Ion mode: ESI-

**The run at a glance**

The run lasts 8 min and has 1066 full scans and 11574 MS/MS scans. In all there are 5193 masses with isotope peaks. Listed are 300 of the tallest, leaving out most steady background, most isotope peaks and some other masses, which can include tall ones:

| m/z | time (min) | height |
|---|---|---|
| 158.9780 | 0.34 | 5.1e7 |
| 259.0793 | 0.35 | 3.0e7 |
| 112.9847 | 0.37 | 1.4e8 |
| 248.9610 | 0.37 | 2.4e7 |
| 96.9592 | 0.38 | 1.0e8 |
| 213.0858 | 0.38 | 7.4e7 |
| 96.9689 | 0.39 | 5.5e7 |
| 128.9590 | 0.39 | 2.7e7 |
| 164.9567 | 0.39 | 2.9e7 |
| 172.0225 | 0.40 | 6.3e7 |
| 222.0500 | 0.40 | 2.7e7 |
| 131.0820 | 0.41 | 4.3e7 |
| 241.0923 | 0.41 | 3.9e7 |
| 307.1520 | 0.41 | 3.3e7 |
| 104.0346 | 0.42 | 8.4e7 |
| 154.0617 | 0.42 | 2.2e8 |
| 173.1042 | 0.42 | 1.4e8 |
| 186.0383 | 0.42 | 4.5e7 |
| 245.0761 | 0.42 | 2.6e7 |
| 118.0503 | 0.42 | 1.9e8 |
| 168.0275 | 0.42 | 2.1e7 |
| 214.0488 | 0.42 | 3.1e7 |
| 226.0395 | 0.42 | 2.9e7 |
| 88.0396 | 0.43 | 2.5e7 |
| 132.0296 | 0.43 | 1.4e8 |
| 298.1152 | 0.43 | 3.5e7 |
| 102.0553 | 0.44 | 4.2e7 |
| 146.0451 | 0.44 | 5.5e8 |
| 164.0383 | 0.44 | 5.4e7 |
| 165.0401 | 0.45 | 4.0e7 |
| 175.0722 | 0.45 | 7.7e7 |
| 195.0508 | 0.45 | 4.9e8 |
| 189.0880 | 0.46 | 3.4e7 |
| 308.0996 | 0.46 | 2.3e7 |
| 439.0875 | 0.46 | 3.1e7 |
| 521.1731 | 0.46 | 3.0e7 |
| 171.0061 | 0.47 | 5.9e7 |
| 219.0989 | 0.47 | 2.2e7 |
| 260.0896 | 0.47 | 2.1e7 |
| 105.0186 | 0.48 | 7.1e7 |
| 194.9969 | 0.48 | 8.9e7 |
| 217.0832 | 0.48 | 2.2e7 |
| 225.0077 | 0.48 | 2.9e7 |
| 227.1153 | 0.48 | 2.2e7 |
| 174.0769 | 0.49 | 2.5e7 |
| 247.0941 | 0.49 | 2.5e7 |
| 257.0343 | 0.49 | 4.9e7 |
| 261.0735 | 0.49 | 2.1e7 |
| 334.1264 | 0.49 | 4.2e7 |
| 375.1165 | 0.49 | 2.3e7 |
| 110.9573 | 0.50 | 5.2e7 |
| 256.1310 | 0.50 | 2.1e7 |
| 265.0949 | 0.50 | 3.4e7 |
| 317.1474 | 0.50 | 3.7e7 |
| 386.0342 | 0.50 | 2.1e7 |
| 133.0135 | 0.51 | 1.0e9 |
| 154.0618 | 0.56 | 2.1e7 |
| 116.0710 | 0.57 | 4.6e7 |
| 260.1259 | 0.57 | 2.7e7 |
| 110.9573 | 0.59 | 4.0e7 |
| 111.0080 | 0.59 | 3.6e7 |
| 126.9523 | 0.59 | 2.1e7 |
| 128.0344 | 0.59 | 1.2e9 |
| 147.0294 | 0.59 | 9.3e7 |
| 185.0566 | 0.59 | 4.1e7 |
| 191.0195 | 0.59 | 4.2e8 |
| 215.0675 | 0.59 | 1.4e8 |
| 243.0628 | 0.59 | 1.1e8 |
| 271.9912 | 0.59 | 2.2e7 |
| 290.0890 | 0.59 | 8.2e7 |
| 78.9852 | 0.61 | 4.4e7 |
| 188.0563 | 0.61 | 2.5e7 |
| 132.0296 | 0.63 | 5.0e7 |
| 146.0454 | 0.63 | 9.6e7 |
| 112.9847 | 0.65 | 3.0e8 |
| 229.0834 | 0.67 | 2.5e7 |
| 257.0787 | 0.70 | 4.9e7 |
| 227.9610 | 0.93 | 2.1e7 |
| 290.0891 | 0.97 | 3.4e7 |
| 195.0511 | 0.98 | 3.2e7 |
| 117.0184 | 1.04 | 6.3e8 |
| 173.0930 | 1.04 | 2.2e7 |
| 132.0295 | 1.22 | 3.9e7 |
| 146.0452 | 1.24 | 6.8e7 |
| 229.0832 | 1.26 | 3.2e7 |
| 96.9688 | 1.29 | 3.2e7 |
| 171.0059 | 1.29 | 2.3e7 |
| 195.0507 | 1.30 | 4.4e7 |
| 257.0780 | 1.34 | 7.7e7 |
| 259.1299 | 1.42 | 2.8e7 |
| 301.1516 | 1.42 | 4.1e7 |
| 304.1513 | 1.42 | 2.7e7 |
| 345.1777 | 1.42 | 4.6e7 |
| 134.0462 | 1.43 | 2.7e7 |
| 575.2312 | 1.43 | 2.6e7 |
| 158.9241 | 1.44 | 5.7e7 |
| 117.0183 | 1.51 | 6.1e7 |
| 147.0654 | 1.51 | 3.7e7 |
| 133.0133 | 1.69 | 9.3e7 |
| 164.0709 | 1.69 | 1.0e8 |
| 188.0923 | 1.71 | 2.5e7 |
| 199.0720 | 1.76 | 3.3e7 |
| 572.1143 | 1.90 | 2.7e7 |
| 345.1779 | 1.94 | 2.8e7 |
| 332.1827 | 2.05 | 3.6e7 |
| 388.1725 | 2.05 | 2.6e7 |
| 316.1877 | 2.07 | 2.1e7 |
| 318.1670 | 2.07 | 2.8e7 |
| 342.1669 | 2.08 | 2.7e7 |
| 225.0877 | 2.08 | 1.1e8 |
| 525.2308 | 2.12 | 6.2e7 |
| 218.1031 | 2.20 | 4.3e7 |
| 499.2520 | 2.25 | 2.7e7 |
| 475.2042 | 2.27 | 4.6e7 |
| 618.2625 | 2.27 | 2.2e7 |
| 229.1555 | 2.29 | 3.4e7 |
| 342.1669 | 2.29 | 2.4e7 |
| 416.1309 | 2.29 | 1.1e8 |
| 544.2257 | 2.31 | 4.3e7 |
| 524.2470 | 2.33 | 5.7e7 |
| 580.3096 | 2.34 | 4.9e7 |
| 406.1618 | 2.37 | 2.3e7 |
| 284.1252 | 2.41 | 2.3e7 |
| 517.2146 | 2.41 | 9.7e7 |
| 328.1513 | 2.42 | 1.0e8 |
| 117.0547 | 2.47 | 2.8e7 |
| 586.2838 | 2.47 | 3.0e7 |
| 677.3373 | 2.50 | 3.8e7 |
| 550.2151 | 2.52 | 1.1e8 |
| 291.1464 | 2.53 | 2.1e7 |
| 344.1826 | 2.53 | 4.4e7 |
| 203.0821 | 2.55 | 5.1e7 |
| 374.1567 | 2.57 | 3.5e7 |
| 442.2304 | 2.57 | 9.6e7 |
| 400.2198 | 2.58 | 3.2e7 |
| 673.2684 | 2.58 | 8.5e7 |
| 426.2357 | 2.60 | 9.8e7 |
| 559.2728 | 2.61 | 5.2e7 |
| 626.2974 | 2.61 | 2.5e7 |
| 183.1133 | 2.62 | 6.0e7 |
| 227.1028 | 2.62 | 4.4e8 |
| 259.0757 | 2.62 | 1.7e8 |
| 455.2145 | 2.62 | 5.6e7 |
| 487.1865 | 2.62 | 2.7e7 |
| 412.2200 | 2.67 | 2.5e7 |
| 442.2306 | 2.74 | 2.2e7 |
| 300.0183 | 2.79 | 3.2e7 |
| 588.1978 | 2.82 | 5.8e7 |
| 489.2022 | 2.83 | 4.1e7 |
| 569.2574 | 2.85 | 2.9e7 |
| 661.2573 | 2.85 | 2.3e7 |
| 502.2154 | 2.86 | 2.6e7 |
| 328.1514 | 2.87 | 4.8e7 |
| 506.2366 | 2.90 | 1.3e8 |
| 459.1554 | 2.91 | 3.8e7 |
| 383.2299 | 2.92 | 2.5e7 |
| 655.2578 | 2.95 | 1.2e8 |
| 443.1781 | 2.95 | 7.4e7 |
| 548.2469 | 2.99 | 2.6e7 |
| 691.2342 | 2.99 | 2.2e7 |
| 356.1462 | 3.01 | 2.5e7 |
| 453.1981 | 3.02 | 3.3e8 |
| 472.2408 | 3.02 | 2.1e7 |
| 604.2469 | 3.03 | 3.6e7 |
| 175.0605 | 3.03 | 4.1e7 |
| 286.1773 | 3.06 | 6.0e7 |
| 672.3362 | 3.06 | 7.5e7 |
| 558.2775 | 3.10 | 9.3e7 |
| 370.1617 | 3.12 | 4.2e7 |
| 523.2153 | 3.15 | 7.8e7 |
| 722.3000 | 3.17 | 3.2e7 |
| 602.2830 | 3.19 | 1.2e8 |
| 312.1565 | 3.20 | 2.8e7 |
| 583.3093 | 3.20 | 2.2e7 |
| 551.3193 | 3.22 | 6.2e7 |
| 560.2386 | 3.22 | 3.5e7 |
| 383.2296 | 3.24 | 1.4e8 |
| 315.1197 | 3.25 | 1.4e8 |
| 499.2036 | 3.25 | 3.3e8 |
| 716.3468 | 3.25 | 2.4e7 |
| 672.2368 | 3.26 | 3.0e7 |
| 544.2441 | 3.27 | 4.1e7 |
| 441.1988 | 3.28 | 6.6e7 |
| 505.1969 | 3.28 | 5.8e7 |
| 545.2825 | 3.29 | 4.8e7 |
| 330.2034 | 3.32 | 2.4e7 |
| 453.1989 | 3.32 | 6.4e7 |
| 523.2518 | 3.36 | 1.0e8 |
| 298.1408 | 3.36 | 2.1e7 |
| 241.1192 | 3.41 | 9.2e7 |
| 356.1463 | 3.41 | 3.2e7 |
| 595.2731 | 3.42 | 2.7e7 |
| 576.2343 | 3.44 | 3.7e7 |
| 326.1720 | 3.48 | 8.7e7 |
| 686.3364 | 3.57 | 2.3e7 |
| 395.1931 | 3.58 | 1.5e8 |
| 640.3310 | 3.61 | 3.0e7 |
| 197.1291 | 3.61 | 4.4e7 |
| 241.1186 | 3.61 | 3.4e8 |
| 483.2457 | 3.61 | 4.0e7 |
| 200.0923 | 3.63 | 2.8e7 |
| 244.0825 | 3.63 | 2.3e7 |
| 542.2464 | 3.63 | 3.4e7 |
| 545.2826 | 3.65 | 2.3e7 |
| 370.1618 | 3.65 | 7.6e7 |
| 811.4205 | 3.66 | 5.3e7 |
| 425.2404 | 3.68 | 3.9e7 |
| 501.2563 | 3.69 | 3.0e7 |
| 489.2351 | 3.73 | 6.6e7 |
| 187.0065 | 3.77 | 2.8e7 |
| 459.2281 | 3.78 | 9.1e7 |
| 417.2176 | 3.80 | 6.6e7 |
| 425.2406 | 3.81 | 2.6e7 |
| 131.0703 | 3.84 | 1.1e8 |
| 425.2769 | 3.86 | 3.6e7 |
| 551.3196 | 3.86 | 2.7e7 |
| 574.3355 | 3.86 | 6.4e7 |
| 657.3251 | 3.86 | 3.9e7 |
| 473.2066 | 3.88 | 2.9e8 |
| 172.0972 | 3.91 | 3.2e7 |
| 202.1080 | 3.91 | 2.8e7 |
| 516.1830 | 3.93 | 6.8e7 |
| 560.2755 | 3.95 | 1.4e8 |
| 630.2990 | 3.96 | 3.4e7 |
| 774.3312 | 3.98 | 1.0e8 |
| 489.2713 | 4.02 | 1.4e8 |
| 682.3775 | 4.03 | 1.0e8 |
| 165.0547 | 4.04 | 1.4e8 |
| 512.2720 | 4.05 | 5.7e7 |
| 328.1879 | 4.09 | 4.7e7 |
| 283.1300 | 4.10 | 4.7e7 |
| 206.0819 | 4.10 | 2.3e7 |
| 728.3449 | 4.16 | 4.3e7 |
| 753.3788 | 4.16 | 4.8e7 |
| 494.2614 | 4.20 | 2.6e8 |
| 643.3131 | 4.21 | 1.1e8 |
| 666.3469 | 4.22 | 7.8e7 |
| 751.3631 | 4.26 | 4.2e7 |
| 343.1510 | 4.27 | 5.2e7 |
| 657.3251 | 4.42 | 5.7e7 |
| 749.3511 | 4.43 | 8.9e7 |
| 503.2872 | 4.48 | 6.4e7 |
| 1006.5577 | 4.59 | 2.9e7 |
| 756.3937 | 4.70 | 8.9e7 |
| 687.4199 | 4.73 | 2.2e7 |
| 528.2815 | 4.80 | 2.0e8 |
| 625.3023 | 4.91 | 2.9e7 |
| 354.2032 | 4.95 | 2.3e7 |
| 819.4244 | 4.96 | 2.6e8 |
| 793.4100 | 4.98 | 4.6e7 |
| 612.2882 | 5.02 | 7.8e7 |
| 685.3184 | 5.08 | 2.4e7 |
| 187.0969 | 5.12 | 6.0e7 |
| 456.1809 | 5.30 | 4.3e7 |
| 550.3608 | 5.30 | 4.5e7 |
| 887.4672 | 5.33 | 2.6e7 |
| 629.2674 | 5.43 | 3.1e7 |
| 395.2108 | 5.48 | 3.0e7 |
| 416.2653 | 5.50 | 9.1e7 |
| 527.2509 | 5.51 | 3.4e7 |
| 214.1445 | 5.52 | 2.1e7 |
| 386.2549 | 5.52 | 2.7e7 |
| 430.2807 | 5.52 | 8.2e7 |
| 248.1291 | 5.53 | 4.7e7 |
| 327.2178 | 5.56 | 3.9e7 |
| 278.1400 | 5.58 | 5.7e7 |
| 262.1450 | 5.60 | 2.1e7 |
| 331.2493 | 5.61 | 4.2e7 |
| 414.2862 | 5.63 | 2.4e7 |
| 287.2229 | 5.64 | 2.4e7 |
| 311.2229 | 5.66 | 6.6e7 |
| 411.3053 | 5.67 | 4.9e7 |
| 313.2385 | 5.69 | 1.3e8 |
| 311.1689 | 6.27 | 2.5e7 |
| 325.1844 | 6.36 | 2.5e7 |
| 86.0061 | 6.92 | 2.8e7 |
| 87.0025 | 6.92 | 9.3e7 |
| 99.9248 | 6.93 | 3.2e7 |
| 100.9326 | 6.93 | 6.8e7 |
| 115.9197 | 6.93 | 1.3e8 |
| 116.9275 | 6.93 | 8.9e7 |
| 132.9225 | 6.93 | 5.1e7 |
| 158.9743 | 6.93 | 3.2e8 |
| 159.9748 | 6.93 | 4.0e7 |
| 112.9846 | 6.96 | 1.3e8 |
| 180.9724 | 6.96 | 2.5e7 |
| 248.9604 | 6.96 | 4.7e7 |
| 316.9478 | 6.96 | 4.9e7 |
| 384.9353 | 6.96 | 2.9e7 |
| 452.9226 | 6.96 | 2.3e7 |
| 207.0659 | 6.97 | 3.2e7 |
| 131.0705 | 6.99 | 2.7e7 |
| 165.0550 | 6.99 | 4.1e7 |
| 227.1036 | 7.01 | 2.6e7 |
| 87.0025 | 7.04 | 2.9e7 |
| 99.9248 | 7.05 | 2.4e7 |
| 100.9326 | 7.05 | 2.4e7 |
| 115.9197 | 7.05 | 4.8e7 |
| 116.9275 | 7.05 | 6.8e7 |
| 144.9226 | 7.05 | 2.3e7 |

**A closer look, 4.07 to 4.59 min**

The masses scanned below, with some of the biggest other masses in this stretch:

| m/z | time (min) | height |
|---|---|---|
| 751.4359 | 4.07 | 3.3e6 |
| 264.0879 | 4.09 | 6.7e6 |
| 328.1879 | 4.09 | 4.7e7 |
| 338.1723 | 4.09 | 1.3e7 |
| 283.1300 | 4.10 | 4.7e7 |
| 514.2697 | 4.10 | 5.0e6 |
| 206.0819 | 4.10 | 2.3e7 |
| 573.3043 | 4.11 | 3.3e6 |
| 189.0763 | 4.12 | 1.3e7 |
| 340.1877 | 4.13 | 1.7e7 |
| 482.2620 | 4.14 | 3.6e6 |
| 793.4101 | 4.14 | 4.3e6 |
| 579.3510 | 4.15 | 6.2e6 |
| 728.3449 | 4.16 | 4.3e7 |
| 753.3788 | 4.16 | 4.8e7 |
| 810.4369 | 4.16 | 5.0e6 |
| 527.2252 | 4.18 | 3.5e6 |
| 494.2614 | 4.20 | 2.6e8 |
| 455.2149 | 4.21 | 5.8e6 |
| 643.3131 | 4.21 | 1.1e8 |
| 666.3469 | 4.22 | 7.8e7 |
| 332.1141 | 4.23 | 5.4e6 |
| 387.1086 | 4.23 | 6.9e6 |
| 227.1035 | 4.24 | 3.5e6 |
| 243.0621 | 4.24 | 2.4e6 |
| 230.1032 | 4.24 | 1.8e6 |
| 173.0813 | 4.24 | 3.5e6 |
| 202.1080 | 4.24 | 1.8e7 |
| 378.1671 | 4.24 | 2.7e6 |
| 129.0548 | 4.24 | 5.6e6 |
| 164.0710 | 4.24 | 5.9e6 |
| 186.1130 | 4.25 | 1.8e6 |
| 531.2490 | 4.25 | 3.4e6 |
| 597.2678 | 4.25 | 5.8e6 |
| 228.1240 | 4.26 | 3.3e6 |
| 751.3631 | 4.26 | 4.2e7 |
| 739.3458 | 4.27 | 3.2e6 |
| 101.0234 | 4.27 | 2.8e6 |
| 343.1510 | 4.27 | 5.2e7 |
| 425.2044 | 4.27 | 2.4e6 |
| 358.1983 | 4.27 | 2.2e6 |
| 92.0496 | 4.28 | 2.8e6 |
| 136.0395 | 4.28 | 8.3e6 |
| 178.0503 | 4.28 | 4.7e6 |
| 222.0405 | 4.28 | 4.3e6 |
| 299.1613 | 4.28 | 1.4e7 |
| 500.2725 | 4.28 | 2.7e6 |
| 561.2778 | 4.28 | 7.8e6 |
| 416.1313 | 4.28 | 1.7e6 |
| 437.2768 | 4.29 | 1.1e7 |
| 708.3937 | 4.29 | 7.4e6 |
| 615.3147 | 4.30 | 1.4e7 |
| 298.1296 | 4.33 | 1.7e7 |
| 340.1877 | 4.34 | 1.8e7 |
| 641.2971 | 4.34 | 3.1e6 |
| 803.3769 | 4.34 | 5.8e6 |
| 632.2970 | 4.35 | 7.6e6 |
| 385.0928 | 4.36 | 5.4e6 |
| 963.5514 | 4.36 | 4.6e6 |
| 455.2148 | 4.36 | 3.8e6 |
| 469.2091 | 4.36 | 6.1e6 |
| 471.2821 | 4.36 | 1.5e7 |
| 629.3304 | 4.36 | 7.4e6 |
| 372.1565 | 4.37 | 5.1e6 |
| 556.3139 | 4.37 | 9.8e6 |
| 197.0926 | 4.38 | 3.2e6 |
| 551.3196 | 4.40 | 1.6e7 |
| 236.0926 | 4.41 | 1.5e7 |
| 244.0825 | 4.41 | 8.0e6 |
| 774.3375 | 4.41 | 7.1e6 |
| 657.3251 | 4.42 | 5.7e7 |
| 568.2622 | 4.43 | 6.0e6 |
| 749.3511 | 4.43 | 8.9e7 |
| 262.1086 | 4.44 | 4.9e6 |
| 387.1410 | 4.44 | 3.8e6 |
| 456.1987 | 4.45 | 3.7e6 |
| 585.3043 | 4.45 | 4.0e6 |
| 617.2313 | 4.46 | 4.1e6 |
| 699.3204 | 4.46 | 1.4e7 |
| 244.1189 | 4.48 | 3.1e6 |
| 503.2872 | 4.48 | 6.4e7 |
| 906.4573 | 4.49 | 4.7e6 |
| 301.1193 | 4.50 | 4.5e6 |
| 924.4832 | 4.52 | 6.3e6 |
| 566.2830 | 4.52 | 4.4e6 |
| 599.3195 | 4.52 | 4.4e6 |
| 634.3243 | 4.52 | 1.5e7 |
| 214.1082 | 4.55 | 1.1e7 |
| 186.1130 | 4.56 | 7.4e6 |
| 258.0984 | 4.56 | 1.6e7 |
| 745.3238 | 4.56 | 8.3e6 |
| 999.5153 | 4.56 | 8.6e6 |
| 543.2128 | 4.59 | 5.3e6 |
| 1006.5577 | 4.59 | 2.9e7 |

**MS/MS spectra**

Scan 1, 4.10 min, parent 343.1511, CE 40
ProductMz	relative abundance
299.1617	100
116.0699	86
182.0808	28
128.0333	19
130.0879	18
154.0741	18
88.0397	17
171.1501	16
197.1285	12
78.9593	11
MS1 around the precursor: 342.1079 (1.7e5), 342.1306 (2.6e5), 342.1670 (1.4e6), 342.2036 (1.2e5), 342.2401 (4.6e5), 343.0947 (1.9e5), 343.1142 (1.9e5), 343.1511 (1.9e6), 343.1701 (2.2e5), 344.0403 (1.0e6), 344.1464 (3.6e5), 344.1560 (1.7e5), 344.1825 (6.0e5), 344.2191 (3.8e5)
Low-mass fragments fit 171.1501 C9H19N2O-, 116.0699 C5H10NO2-, 88.0397 C3H6NO2-. Candidate ion formulas, none certain: C16H19N6O3- 0.08.

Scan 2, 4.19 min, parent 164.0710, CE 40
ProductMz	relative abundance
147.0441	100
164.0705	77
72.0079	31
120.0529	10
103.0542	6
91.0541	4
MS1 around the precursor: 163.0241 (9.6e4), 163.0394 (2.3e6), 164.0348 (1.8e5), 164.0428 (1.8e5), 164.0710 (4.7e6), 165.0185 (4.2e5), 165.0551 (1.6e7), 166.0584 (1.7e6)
The ion is C9H10NO2-. May be an in-source fragment. Estimated probability 1.00.
Annotated peaks: 72.0079 C2H2NO2- loss of C7H8; 103.0542 C8H7- loss of CH3NO2; 147.0441 C9H7O2- loss of NH3; 164.0705 precursor

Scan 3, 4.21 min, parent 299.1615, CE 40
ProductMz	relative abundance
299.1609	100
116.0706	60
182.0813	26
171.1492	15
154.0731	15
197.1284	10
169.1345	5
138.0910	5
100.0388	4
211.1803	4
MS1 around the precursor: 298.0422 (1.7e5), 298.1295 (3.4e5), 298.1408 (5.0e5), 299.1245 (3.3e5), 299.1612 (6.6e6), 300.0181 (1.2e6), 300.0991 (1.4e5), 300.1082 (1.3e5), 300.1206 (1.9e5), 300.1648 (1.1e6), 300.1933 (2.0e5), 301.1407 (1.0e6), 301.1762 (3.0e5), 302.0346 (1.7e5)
The ion is C14H23N2O5-. Estimated probability 0.99.
Annotated peaks: 100.0388 C4H6NO2-; 116.0706 C5H10NO2-; 138.0910 C8H12NO-; 169.1345 C9H17N2O-; 171.1492 C9H19N2O-; 182.0813 C9H12NO3-; 197.1284 C10H17N2O2-; 211.1803 C12H23N2O- loss of C2O4; 299.1609 precursor

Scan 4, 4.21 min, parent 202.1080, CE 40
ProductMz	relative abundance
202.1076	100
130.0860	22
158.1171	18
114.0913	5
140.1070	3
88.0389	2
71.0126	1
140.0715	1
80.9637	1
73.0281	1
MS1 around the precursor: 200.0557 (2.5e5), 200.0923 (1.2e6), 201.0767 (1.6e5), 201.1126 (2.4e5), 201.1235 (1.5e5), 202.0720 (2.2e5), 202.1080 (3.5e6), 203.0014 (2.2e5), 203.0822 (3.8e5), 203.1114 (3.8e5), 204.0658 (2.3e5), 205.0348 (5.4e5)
The ion is C9H16NO4-. Estimated probability 1.00. Class: Carboxylic acids and derivatives.
Annotated peaks: 71.0126 C3H3O2-; 73.0281 C3H5O2-; 88.0389 C3H6NO2-; 114.0913 C6H12NO- loss of C3H4O3; 130.0860 C6H12NO2- loss of C3H4O2; 140.0715 C7H10NO2- loss of C2H6O2; 140.1070 C8H14NO- loss of CH2O3; 158.1171 C8H16NO2- loss of CO2; 202.1076 precursor

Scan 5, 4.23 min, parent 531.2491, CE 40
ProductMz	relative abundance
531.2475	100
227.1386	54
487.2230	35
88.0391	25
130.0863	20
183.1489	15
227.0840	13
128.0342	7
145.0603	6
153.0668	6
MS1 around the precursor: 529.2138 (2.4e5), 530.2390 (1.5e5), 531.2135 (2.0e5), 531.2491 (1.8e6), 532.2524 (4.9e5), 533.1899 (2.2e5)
Low-mass fragments fit 128.0342 C5H6NO3-, 88.0391 C3H6NO2-. Candidate ion formulas, none certain: C31H35N2O6- 0.13; C19H39N4O13- 0.08.

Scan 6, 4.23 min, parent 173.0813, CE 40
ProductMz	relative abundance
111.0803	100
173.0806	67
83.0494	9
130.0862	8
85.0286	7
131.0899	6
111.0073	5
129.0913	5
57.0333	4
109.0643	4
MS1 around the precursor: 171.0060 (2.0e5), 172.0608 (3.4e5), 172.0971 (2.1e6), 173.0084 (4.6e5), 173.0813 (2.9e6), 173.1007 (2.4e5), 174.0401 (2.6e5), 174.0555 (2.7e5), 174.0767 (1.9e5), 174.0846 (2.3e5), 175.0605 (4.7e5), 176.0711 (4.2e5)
Neutral formula C8H14O4 ([M-H]-); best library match Suberic acid, SMILES O=C(O)CCCCCCC(=O)O.
Annotated peaks: 57.0333 C3H5O-; 83.0494 C5H7O- loss of C3H6O3; 109.0643 C7H9O- loss of CH2O2 + H2O; 111.0803 C7H11O- loss of CH2O3; 129.0913 C7H13O2- loss of CO2; 173.0806 precursor

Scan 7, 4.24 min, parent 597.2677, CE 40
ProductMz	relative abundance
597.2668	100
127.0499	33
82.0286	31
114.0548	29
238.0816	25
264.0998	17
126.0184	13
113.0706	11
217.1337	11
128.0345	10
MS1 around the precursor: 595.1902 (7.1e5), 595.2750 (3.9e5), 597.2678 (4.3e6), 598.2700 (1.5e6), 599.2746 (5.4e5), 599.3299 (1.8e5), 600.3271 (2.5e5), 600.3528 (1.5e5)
Low-mass fragments fit 128.0345 C5H6NO3-, 126.0184 C5H4NO3-, 114.0548 C5H8NO2-. Candidate ion formulas, none certain: C28H41N2O12- 0.09.

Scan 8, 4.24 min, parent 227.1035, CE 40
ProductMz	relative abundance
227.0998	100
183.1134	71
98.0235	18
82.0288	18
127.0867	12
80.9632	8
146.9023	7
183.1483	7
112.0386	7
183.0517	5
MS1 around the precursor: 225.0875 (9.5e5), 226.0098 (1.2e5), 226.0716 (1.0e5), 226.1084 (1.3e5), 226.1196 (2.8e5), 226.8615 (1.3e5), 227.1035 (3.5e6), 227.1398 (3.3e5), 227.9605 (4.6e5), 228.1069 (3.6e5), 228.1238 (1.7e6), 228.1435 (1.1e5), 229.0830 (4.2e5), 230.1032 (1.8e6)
[M-H]- of C10H16N2O4; probably Pyroglutamylvaline, CC(C)C(NC(=O)C1CCC(=O)N1)C(=O)O or a near isomer. Estimated probability 0.75. Class: Carboxylic acids and derivatives.
Annotated peaks: 82.0288 C4H4NO-; 98.0235 C4H4NO2-; 112.0386 C5H6NO2-; 127.0867 C6H11N2O-; 183.1134 C9H15N2O2- loss of CO2; 227.0998 precursor

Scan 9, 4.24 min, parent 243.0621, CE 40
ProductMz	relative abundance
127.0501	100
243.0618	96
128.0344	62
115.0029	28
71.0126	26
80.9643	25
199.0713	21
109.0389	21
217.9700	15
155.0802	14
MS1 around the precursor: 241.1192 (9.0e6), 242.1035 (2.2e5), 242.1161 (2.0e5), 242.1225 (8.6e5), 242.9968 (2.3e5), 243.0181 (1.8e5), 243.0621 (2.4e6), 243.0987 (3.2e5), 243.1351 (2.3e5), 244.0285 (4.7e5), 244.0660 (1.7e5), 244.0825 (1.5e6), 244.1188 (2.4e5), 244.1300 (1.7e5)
The ion is C9H11N2O6-. Estimated probability 0.99. Class: Peptidomimetics.
Annotated peaks: 71.0126 C3H3O2-; 109.0389 C5H5N2O-; 115.0029 C4H3O4-; 127.0501 C5H7N2O2-; 128.0344 C5H6NO3-; 155.0802 C7H11N2O2- loss of C2O4; 199.0713 C8H11N2O4- loss of CO2; 243.0618 precursor

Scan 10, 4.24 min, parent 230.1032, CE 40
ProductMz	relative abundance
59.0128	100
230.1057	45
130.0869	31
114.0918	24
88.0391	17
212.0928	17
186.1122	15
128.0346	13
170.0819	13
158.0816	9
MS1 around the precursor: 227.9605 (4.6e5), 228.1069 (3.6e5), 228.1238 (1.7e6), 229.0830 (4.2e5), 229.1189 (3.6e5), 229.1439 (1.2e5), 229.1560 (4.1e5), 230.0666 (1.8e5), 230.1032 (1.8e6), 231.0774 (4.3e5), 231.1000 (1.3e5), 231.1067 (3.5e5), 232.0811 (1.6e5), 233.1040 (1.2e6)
Best ion formula, uncertain: C10H16NO5-. Estimated probability 0.76.
Annotated peaks: 59.0128 C2H3O2-; 88.0391 C3H6NO2-; 114.0918 C6H12NO-; 128.0346 C5H6NO3-; 130.0869 C6H12NO2-; 158.0816 C7H12NO3- loss of C3H4O2; 170.0819 C8H12NO3- loss of C2H4O2; 186.1122 C9H16NO3- loss of CO2

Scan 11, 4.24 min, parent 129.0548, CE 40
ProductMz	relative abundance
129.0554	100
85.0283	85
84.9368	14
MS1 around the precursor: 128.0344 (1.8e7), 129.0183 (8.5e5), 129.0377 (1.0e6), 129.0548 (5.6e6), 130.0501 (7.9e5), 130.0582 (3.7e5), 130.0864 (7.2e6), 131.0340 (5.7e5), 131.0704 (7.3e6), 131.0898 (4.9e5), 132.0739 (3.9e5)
The ion is C6H9O3-. A better scan would help confirm this. Estimated probability 0.94.
Annotated peaks: 85.0283 C4H5O2- loss of C2H4O; 129.0554 precursor

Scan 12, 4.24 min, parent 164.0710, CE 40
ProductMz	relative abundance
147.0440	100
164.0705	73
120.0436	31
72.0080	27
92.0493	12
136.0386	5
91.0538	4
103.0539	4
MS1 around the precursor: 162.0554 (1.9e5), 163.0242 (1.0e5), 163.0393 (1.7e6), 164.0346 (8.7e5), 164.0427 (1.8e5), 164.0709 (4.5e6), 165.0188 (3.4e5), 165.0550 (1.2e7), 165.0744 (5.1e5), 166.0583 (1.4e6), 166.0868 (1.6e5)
The ion is C9H10NO2-. Estimated probability 0.99. Class: Carboxylic acids and derivatives. May be an in-source fragment.
Annotated peaks: 72.0080 C2H2NO2- loss of C7H8; 91.0538 C7H7- loss of C2H3NO2; 92.0493 C6H6N- loss of C3H4O2; 120.0436 C7H6NO- loss of C2H4O; 136.0386 C7H6NO2- loss of C2H4; 147.0440 C9H7O2- loss of NH3; 164.0705 precursor

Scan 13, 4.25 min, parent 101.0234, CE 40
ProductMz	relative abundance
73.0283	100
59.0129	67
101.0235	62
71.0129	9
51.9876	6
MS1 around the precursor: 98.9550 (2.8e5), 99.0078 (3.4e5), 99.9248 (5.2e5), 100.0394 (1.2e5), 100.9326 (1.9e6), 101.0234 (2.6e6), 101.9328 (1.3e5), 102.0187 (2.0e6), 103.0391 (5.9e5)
The ion is C4H5O3-. Estimated probability 0.91.
Annotated peaks: 59.0129 C2H3O2- loss of C2H2O; 71.0129 C3H3O2- loss of CH2O; 73.0283 C3H5O2- loss of CO; 101.0235 precursor

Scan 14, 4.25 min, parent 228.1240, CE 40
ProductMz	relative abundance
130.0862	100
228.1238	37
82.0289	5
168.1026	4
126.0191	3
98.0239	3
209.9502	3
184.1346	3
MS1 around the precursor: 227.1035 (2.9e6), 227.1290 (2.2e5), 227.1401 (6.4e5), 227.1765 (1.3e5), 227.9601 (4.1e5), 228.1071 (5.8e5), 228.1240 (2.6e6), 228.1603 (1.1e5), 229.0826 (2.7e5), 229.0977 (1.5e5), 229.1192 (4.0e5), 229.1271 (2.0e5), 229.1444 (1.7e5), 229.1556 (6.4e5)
Likely formula C11H19NO4 ([M-H]-, ion C11H18NO4-). Estimated probability 0.70.
Ranked candidates for C11H19NO4 [M-H]-: 4-methyl-2-(4-oxopentanoylamino)pentanoic acid, CC(=O)CCC(=O)NC(CC(C)C)C(=O)O: 0.06; 3-methyl-2-(4-oxopentanoylamino)pentanoic acid, CCC(C)C(NC(=O)CCC(C)=O)C(=O)O (in silico): 0.04; something else: 0.90
Annotated peaks: 82.0289 C4H4NO-; 130.0862 C6H12NO2- loss of C5H6O2; 168.1026 C9H14NO2- loss of C2H4O2; 228.1238 precursor

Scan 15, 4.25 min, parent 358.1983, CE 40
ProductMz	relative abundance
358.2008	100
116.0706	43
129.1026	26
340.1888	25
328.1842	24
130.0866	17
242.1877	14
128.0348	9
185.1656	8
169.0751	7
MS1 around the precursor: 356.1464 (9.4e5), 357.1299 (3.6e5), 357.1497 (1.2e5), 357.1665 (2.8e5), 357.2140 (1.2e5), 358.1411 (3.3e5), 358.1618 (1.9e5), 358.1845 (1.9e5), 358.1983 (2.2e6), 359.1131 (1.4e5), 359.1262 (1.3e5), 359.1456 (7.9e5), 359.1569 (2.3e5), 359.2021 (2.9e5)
Mass differences fit CH2O to 328.1842. Low-mass fragments fit 128.0348 C5H6NO3-, 116.0706 C5H10NO2-.

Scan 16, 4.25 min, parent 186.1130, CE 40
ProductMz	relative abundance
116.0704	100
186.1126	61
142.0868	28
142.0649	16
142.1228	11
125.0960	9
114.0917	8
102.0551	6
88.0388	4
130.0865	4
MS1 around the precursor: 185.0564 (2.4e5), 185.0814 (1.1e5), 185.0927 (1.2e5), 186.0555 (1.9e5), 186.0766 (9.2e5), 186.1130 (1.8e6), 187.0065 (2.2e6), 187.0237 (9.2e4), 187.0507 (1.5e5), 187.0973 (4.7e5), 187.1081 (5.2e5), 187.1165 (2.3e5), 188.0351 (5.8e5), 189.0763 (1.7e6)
Likely formula C9H17NO3 ([M-H]-, ion C9H16NO3-). Estimated probability 0.89. Class: Carboxylic acids and derivatives.
Annotated peaks: 88.0388 C3H6NO2- loss of C6H10O; 102.0551 C4H8NO2- loss of C5H8O; 114.0917 C6H12NO- loss of C3H4O2; 116.0704 C5H10NO2- loss of C4H6O; 125.0960 C8H13O- loss of CH3NO2; 142.0868 C7H12NO2- loss of C2H4O; 142.1228 C8H16NO- loss of CO2; 186.1126 precursor

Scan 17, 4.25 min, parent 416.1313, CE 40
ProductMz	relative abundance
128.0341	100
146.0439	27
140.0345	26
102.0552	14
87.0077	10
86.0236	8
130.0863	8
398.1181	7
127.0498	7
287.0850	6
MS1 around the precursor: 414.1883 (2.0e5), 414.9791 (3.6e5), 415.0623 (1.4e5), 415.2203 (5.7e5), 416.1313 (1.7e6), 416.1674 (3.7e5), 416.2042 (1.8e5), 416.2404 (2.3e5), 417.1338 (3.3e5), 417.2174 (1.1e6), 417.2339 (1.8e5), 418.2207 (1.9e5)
Likely formula C16H23N3O10 ([M-H]-, ion C16H22N3O10-). Estimated probability 0.84.
Annotated peaks: 86.0236 C3H4NO2-; 87.0077 C3H3O3-; 102.0552 C4H8NO2-; 127.0498 C5H7N2O2-; 128.0341 C5H6NO3-; 130.0863 C6H12NO2-; 140.0345 C6H6NO3-; 146.0439 C5H8NO4-; 287.0850 C11H15N2O7-; 398.1181 C16H20N3O9- loss of H2O

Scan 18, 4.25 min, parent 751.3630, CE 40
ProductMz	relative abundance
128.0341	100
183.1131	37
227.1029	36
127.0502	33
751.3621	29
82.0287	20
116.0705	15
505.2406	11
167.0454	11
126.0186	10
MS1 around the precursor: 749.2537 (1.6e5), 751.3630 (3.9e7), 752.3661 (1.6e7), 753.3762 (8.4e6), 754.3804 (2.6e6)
Likely formula C33H52N8O12 ([M-H]-, ion C33H51N8O12-). Estimated probability 0.87.
Annotated peaks: 82.0287 C4H4NO-; 116.0705 C5H10NO2-; 126.0186 C5H4NO3-; 127.0502 C5H7N2O2-; 128.0341 C5H6NO3-; 167.0454 C7H7N2O3-; 183.1131 C9H15N2O2-; 751.3621 precursor

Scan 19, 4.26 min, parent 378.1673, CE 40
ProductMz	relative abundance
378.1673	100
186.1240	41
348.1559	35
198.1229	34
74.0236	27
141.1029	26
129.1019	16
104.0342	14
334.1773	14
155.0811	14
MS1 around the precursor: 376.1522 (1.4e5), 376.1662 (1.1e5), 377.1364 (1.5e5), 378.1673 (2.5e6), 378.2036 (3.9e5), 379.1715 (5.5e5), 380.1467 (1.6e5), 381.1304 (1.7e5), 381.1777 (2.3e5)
Mass differences fit CH2O to 348.1559, CO2 to 334.1773. Low-mass fragments fit 141.1029 C7H13N2O-, 104.0342 C3H6NO3-, 74.0236 C2H4NO2-. Commonly read as 74.0236 (glycinate), though other structures fit.

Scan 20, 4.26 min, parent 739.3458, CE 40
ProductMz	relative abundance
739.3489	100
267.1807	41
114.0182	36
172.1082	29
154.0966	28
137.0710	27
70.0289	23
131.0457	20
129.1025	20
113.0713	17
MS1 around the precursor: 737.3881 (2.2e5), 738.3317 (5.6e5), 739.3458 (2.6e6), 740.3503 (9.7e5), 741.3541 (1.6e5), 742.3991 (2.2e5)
Low-mass fragments fit 114.0182 C4H4NO3-, 113.0713 C5H9N2O-, 70.0289 C3H4NO-.

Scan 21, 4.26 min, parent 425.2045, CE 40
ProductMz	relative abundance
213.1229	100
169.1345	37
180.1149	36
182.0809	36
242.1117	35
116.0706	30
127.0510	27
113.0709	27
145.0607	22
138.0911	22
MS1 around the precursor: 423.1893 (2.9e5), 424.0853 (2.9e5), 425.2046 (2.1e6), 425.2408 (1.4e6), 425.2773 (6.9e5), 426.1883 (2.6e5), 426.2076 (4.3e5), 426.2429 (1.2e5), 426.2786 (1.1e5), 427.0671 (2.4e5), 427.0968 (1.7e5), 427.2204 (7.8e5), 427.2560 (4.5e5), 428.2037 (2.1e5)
Low-mass fragments fit 169.1345 C9H17N2O-, 116.0706 C5H10NO2-, 113.0709 C5H9N2O-. Candidate ion formulas, none certain: C19H29N4O7- 0.08.

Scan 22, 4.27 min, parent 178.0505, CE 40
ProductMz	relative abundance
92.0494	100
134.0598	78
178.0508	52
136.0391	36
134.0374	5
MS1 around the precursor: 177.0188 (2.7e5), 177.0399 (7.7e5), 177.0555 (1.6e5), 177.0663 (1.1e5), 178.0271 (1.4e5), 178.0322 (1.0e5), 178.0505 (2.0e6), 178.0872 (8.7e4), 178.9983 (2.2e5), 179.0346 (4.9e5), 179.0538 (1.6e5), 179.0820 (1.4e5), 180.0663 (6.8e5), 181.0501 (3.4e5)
Likely formula C9H9NO3 ([M-H]-, ion C9H8NO3-). Estimated probability 1.00.
Ranked candidates for C9H9NO3 [M-H]-: N-Acetylanthranilic acid, CC(=O)Nc1ccccc1C(=O)O: 0.28; 4-Acetamidobenzoic acid, CC(=O)Nc1ccc(C(=O)O)cc1: 0.19; something else: 0.53
Annotated peaks: 92.0494 C6H6N- loss of C3H2O3; 134.0598 C8H8NO- loss of CO2; 136.0391 C7H6NO2- loss of C2H2O; 178.0508 precursor

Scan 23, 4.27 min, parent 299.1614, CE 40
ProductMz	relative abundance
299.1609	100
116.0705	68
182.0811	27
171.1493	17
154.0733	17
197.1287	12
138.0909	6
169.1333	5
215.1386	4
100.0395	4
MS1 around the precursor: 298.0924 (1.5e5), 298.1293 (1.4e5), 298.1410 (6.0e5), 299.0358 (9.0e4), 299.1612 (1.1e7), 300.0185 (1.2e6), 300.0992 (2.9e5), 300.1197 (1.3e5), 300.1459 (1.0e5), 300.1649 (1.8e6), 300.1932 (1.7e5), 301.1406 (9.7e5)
The ion is C14H23N2O5-. Estimated probability 0.99.
Annotated peaks: 100.0395 C4H6NO2-; 116.0705 C5H10NO2-; 138.0909 C8H12NO-; 169.1333 C9H17N2O-; 171.1493 C9H19N2O-; 182.0811 C9H12NO3-; 197.1287 C10H17N2O2-; 215.1386 C10H19N2O3- loss of C4H4O2; 299.1609 precursor

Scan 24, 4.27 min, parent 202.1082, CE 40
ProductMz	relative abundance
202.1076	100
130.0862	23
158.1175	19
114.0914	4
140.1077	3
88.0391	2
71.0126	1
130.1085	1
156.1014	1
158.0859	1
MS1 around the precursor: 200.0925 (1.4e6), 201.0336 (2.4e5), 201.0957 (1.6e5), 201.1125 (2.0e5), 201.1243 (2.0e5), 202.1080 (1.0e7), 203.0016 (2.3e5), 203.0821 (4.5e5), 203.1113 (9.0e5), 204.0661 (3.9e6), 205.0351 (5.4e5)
The ion is C9H16NO4-. Estimated probability 1.00. Class: Carboxylic acids and derivatives.
Annotated peaks: 71.0126 C3H3O2-; 88.0391 C3H6NO2-; 114.0914 C6H12NO- loss of C3H4O3; 130.0862 C6H12NO2- loss of C3H4O2; 140.1077 C8H14NO- loss of CH2O3; 156.1014 C8H14NO2- loss of CH2O2; 158.1175 C8H16NO2- loss of CO2; 202.1076 precursor

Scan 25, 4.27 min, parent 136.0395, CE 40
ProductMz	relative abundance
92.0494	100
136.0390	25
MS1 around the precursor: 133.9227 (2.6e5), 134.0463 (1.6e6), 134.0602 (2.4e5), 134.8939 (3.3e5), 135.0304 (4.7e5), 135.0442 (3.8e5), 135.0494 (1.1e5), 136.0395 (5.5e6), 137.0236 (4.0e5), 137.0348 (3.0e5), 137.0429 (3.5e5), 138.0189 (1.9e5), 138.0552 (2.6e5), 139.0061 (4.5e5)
Likely formula C7H7NO2 ([M-H]-, ion C7H6NO2-). A better scan would help confirm this. Estimated probability 0.81.
Ranked candidates for C7H7NO2 [M-H]-: 3-Pyridylacetic acid, O=C(O)Cc1cccnc1: 0.30; 2-Pyridylacetic acid, O=C(O)Cc1ccccn1: 0.06; something else: 0.64
Annotated peaks: 92.0494 C6H6N- loss of CO2; 136.0390 precursor

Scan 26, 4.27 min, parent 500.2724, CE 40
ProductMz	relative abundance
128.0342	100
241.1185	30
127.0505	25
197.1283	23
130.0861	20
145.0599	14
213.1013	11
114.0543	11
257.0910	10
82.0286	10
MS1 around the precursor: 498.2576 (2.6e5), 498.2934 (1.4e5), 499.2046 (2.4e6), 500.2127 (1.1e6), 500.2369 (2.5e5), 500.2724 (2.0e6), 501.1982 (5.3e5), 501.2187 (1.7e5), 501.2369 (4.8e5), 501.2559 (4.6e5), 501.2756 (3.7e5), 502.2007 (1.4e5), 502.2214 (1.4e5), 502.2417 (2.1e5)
Low-mass fragments fit 145.0599 C5H9N2O3-, 128.0342 C5H6NO3-.

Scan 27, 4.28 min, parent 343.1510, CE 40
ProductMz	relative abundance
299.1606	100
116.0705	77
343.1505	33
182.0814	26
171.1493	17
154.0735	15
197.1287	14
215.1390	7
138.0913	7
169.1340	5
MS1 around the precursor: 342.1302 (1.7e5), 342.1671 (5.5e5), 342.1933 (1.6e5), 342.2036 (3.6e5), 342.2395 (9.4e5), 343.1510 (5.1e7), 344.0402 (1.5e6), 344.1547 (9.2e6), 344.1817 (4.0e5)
Best ion formula, uncertain: C15H23N2O7-. Estimated probability 0.71.
Annotated peaks: 116.0705 C5H10NO2-; 138.0913 C8H12NO-; 169.1340 C9H17N2O-; 171.1493 C9H19N2O-; 182.0814 C9H12NO3-; 197.1287 C10H17N2O2-; 215.1390 C10H19N2O3-; 299.1606 C14H23N2O5- loss of CO2; 343.1505 precursor

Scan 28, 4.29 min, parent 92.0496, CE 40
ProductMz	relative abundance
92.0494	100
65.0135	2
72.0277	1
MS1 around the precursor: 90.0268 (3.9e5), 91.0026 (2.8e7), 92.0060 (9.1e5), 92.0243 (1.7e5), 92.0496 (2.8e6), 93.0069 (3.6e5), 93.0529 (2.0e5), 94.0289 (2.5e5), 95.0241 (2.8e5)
Elutes with scan 25, which has this ion among its fragments, so it may be a piece formed before the scan. Going by this scan only: Best ion formula, uncertain: C6H6N-. May be an in-source fragment.

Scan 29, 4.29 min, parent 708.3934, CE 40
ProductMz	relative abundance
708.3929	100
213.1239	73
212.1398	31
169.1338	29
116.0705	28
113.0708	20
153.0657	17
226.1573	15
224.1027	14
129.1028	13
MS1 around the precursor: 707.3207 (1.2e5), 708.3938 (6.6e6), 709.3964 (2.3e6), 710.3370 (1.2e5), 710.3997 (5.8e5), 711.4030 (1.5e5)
Low-mass fragments fit 116.0705 C5H10NO2-, 113.0708 C5H9N2O-.

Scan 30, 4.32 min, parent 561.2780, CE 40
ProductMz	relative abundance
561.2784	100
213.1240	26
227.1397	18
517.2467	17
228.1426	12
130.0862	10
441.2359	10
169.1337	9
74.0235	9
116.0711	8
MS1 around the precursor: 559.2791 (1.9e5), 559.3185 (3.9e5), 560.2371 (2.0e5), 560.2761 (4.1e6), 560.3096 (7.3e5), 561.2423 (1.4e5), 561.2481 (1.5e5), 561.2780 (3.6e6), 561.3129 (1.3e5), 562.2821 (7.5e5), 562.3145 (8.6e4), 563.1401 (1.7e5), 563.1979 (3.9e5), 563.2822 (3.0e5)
Best ion formula, uncertain: C24H42N5O8S-. What was isolated is the M+1 isotope of that ion. Estimated probability 0.69.

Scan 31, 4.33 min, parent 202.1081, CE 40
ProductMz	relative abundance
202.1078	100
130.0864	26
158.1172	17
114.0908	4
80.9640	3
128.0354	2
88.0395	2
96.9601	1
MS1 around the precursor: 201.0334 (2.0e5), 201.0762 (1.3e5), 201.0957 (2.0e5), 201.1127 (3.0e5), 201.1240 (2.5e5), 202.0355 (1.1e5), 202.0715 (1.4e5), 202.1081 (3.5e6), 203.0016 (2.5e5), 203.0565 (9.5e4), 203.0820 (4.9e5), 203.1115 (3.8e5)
The ion is C9H16NO4-. Estimated probability 1.00. Class: Carboxylic acids and derivatives.
Annotated peaks: 88.0395 C3H6NO2-; 114.0908 C6H12NO- loss of C3H4O3; 128.0354 C5H6NO3- loss of C4H10O; 130.0864 C6H12NO2- loss of C3H4O2; 158.1172 C8H16NO2- loss of CO2; 202.1078 precursor

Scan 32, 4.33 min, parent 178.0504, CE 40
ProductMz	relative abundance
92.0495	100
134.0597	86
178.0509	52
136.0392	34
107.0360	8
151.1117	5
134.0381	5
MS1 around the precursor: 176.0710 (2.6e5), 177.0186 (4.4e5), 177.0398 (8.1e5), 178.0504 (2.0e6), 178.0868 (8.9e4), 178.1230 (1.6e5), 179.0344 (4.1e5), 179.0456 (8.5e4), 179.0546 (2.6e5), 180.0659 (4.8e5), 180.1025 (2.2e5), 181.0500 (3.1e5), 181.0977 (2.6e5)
Likely formula C9H9NO3 ([M-H]-, ion C9H8NO3-). Estimated probability 1.00.
Ranked candidates for C9H9NO3 [M-H]-: N-Acetylanthranilic acid, CC(=O)Nc1ccccc1C(=O)O: 0.28; 4-Acetamidobenzoic acid, CC(=O)Nc1ccc(C(=O)O)cc1: 0.19; something else: 0.53
Annotated peaks: 92.0495 C6H6N- loss of C3H2O3; 134.0597 C8H8NO- loss of CO2; 136.0392 C7H6NO2- loss of C2H2O; 178.0509 precursor

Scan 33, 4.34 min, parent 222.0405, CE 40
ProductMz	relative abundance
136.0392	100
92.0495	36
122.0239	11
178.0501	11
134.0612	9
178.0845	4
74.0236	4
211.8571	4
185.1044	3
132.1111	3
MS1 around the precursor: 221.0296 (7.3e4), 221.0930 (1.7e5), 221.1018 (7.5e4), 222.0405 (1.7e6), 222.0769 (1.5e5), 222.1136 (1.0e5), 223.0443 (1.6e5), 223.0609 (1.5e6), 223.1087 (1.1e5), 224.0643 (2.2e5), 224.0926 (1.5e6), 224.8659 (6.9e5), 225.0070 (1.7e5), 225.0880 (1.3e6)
Likely formula C10H9NO5 ([M-H]-, ion C10H8NO5-). Estimated probability 0.98. Class: Benzene and substituted derivatives.
Ranked candidates for C10H9NO5 [M-H]-: 2-(2-carboxyacetamido)benzoic acid, O=C(O)CC(=O)Nc1ccccc1C(=O)O: 0.35; something else: 0.65
Annotated peaks: 92.0495 C6H6N-; 122.0239 C6H4NO2-; 134.0612 C8H8NO- loss of C2O4; 136.0392 C7H6NO2- loss of C3H2O3; 178.0501 C9H8NO3- loss of CO2

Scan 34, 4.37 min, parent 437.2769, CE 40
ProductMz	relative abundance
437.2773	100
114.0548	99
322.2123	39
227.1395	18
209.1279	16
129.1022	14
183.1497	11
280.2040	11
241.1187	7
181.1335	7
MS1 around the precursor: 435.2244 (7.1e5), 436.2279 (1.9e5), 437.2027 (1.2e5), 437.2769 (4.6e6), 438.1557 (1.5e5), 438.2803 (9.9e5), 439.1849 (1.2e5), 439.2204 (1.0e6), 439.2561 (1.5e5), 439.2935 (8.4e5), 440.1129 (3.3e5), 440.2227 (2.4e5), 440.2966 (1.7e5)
The ion is C22H37N4O5-. Estimated probability 1.00. Class: Polypeptides.
Annotated peaks: 114.0548 C5H8NO2-; 129.1022 C6H13N2O-; 181.1335 C10H17N2O-; 183.1497 C10H19N2O-; 209.1279 C11H17N2O2-; 227.1395 C11H19N2O3-; 241.1187 C11H17N2O4-; 280.2040 C20H26N-; 322.2123 C17H28N3O3-; 437.2773 precursor

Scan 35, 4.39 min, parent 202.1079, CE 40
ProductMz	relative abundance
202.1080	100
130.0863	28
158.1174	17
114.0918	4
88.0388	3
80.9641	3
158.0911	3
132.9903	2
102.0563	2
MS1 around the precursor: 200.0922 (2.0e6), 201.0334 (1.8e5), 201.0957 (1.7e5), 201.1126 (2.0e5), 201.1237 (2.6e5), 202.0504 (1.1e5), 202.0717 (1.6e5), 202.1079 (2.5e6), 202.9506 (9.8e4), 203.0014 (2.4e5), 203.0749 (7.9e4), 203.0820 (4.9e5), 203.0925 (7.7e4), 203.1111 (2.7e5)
The ion is C9H16NO4-. Estimated probability 1.00.
Annotated peaks: 88.0388 C3H6NO2-; 102.0563 C4H8NO2-; 114.0918 C6H12NO- loss of C3H4O3; 130.0863 C6H12NO2- loss of C3H4O2; 158.1174 C8H16NO2- loss of CO2; 202.1080 precursor

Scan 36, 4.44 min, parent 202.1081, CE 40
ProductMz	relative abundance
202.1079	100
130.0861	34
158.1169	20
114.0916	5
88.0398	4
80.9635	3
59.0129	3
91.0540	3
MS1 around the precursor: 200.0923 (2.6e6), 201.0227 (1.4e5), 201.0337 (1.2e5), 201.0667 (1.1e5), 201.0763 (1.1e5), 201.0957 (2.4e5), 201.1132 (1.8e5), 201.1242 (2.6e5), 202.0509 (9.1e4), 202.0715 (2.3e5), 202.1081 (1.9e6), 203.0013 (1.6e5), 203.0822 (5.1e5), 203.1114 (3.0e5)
The ion is C9H16NO4-. Estimated probability 1.00. Class: Carboxylic acids and derivatives.
Annotated peaks: 59.0129 C2H3O2-; 88.0398 C3H6NO2-; 91.0540 C7H7-; 114.0916 C6H12NO- loss of C3H4O3; 130.0861 C6H12NO2- loss of C3H4O2; 158.1169 C8H16NO2- loss of CO2; 202.1079 precursor

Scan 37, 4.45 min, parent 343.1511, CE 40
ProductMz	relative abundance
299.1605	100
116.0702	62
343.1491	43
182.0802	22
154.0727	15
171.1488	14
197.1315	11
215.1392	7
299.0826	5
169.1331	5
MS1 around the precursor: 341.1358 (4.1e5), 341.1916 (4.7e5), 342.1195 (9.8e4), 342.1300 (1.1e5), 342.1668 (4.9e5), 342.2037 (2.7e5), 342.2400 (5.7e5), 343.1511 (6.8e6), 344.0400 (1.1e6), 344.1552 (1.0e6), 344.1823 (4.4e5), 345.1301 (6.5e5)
Best ion formula, uncertain: C15H23N2O7-. Estimated probability 0.71.
Annotated peaks: 116.0702 C5H10NO2-; 169.1331 C9H17N2O-; 171.1488 C9H19N2O-; 182.0802 C9H12NO3-; 215.1392 C10H19N2O3-; 299.1605 C14H23N2O5- loss of CO2; 343.1491 precursor

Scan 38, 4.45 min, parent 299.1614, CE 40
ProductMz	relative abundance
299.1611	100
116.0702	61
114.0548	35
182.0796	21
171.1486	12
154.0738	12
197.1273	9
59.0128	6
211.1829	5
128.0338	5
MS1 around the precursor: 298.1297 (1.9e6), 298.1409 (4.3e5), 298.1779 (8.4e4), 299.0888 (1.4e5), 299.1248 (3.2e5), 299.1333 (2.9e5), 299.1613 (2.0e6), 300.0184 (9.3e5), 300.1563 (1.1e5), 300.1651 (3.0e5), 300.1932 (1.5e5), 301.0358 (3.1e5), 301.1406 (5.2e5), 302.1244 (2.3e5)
Elutes with scan 27, which has this ion among its fragments, so it may be a piece broken off in the ion source. From this scan alone: Likely formula C14H24N2O5 ([M-H]-, ion C14H23N2O5-). Estimated probability 0.97.
Ranked candidates for C14H24N2O5 [M-H]-: CCC(=O)C(=O)NC(C(=O)NC(C(=O)O)C(C)C)C(C)C (in silico): 0.11; CC(=O)CC(=O)NC(C(=O)NC(C(=O)O)C(C)C)C(C)C: 0.03; something else: 0.86
Annotated peaks: 59.0128 C2H3O2-; 114.0548 C5H8NO2-; 116.0702 C5H10NO2-; 128.0338 C5H6NO3-; 171.1486 C9H19N2O-; 182.0796 C9H12NO3-; 197.1273 C10H17N2O2-; 299.1611 precursor

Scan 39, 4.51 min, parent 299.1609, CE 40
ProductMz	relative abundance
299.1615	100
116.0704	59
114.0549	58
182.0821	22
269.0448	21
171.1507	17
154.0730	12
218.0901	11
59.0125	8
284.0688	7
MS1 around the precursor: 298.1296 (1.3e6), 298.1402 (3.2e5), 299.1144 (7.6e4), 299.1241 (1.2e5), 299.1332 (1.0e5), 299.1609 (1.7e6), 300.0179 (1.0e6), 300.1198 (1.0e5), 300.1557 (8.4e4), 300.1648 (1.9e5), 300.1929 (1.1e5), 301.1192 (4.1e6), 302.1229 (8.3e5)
This mass peaks at the same time as that of scan 27, whose fragments include this mass, so it may be a piece broken off in the ion source. From this scan alone: The ion is C14H23N2O5-. Estimated probability 0.96.
Annotated peaks: 59.0125 C2H3O2-; 114.0549 C5H8NO2-; 116.0704 C5H10NO2-; 182.0821 C9H12NO3-; 299.1615 precursor

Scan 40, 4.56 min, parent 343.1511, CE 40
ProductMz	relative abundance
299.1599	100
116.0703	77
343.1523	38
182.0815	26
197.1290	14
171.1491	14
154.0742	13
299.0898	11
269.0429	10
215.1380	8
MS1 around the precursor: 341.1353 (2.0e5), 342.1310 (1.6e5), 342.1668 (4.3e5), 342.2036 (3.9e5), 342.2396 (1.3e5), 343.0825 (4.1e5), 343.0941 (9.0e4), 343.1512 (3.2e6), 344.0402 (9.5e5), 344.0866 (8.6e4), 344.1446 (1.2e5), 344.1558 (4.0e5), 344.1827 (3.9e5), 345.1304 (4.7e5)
Best ion formula, uncertain: C15H23N2O7-. Estimated probability 0.71.
Annotated peaks: 116.0703 C5H10NO2-; 171.1491 C9H19N2O-; 182.0815 C9H12NO3-; 197.1290 C10H17N2O2-; 215.1380 C10H19N2O3-; 299.1599 C14H23N2O5- loss of CO2

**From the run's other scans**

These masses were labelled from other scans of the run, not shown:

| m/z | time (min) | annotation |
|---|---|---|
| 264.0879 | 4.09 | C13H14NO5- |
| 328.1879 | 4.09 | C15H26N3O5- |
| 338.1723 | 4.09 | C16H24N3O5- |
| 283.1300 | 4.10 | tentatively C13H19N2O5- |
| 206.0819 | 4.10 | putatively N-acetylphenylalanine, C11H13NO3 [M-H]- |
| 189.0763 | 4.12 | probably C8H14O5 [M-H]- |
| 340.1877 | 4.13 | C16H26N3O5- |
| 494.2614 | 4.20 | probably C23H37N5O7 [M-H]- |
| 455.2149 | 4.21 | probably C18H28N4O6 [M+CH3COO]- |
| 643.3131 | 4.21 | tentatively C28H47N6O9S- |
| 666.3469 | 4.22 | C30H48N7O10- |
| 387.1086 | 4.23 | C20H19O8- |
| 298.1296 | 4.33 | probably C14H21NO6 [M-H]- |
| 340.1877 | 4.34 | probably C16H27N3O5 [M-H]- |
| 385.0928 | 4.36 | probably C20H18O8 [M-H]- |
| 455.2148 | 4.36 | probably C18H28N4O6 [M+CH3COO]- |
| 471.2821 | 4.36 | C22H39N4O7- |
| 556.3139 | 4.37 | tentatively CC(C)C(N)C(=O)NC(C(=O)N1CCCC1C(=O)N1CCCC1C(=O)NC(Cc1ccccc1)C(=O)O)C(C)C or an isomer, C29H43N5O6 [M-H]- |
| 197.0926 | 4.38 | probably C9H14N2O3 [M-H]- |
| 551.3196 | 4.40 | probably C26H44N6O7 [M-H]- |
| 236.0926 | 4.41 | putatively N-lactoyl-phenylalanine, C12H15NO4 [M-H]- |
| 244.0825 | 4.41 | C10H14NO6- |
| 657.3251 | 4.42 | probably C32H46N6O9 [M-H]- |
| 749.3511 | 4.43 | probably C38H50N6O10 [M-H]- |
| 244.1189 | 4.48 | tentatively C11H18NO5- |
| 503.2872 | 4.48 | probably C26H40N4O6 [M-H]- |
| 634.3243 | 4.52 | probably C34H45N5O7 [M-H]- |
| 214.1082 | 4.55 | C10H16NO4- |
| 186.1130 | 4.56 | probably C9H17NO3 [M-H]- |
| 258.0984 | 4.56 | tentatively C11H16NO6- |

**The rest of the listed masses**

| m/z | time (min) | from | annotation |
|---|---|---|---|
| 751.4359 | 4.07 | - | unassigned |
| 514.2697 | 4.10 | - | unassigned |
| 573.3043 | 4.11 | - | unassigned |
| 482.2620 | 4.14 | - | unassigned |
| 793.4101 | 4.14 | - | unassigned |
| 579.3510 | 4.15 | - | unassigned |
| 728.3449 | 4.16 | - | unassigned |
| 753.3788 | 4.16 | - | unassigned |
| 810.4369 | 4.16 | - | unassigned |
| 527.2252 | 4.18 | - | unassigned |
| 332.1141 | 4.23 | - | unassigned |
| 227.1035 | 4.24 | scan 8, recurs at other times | likely Pyroglutamylvaline or an isomer, C10H16N2O4 [M-H]- (perhaps background, or a peak's tail) |
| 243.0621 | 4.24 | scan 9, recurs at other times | C9H11N2O6- (perhaps background, or a peak's tail) |
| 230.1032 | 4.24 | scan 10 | tentatively C10H16NO5- |
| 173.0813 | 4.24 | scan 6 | putatively Suberic acid, C8H14O4 [M-H]- |
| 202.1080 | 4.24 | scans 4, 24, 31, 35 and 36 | C9H16NO4- |
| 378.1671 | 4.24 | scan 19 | unassigned |
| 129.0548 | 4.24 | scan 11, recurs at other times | probably C6H9O3- (perhaps background, or a peak's tail) |
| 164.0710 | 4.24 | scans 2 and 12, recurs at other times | C9H10NO2- (perhaps background, or a peak's tail) |
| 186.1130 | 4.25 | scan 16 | probably C9H17NO3 [M-H]- |
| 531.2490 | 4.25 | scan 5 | unassigned |
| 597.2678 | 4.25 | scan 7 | unassigned |
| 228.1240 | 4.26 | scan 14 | probably C11H19NO4 [M-H]- |
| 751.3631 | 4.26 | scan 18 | probably C33H52N8O12 [M-H]- |
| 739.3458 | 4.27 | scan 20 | unassigned |
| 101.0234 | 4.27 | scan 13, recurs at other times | C4H5O3- (perhaps background, or a peak's tail) |
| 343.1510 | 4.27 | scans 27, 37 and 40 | tentatively C15H23N2O7- |
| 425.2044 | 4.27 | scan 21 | unassigned |
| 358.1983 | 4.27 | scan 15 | unassigned |
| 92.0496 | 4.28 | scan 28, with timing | C6H6N-, probably an in-source fragment of the molecule that gives 136.0395 (C7H7NO2) |
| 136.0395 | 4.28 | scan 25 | probably C7H7NO2 [M-H]- |
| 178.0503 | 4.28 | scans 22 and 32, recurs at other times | probably C9H9NO3 [M-H]- (perhaps background, or a peak's tail) |
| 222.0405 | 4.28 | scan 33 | probably C10H9NO5 [M-H]- |
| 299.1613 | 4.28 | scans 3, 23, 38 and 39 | probably C14H24N2O5 [M-H]- |
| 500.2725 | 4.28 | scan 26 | unassigned |
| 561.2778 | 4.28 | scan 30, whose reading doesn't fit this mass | unassigned |
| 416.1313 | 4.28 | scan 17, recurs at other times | probably C16H23N3O10 [M-H]- (perhaps background, or a peak's tail) |
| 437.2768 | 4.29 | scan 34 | C22H37N4O5- |
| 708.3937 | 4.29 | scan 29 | unassigned |
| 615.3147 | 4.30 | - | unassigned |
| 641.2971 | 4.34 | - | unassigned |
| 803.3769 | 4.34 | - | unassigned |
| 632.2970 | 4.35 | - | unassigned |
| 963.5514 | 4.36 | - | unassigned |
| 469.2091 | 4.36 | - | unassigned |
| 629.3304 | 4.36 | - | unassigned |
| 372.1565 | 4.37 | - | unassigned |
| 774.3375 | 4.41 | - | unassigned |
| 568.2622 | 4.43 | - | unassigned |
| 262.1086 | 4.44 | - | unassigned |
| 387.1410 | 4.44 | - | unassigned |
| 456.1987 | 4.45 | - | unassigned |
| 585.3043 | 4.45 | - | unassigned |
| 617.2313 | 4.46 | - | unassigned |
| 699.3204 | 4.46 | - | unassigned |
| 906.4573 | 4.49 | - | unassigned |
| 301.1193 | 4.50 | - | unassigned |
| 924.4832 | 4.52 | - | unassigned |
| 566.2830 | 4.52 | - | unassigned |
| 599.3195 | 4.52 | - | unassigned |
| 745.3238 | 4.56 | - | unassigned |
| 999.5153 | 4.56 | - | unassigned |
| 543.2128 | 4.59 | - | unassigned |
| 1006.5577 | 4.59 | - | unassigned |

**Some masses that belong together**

- At 4.28 min, 2 masses probably come from one molecule, C7H7NO2: 136.0395 [M-H]- and 92.0496 fragment.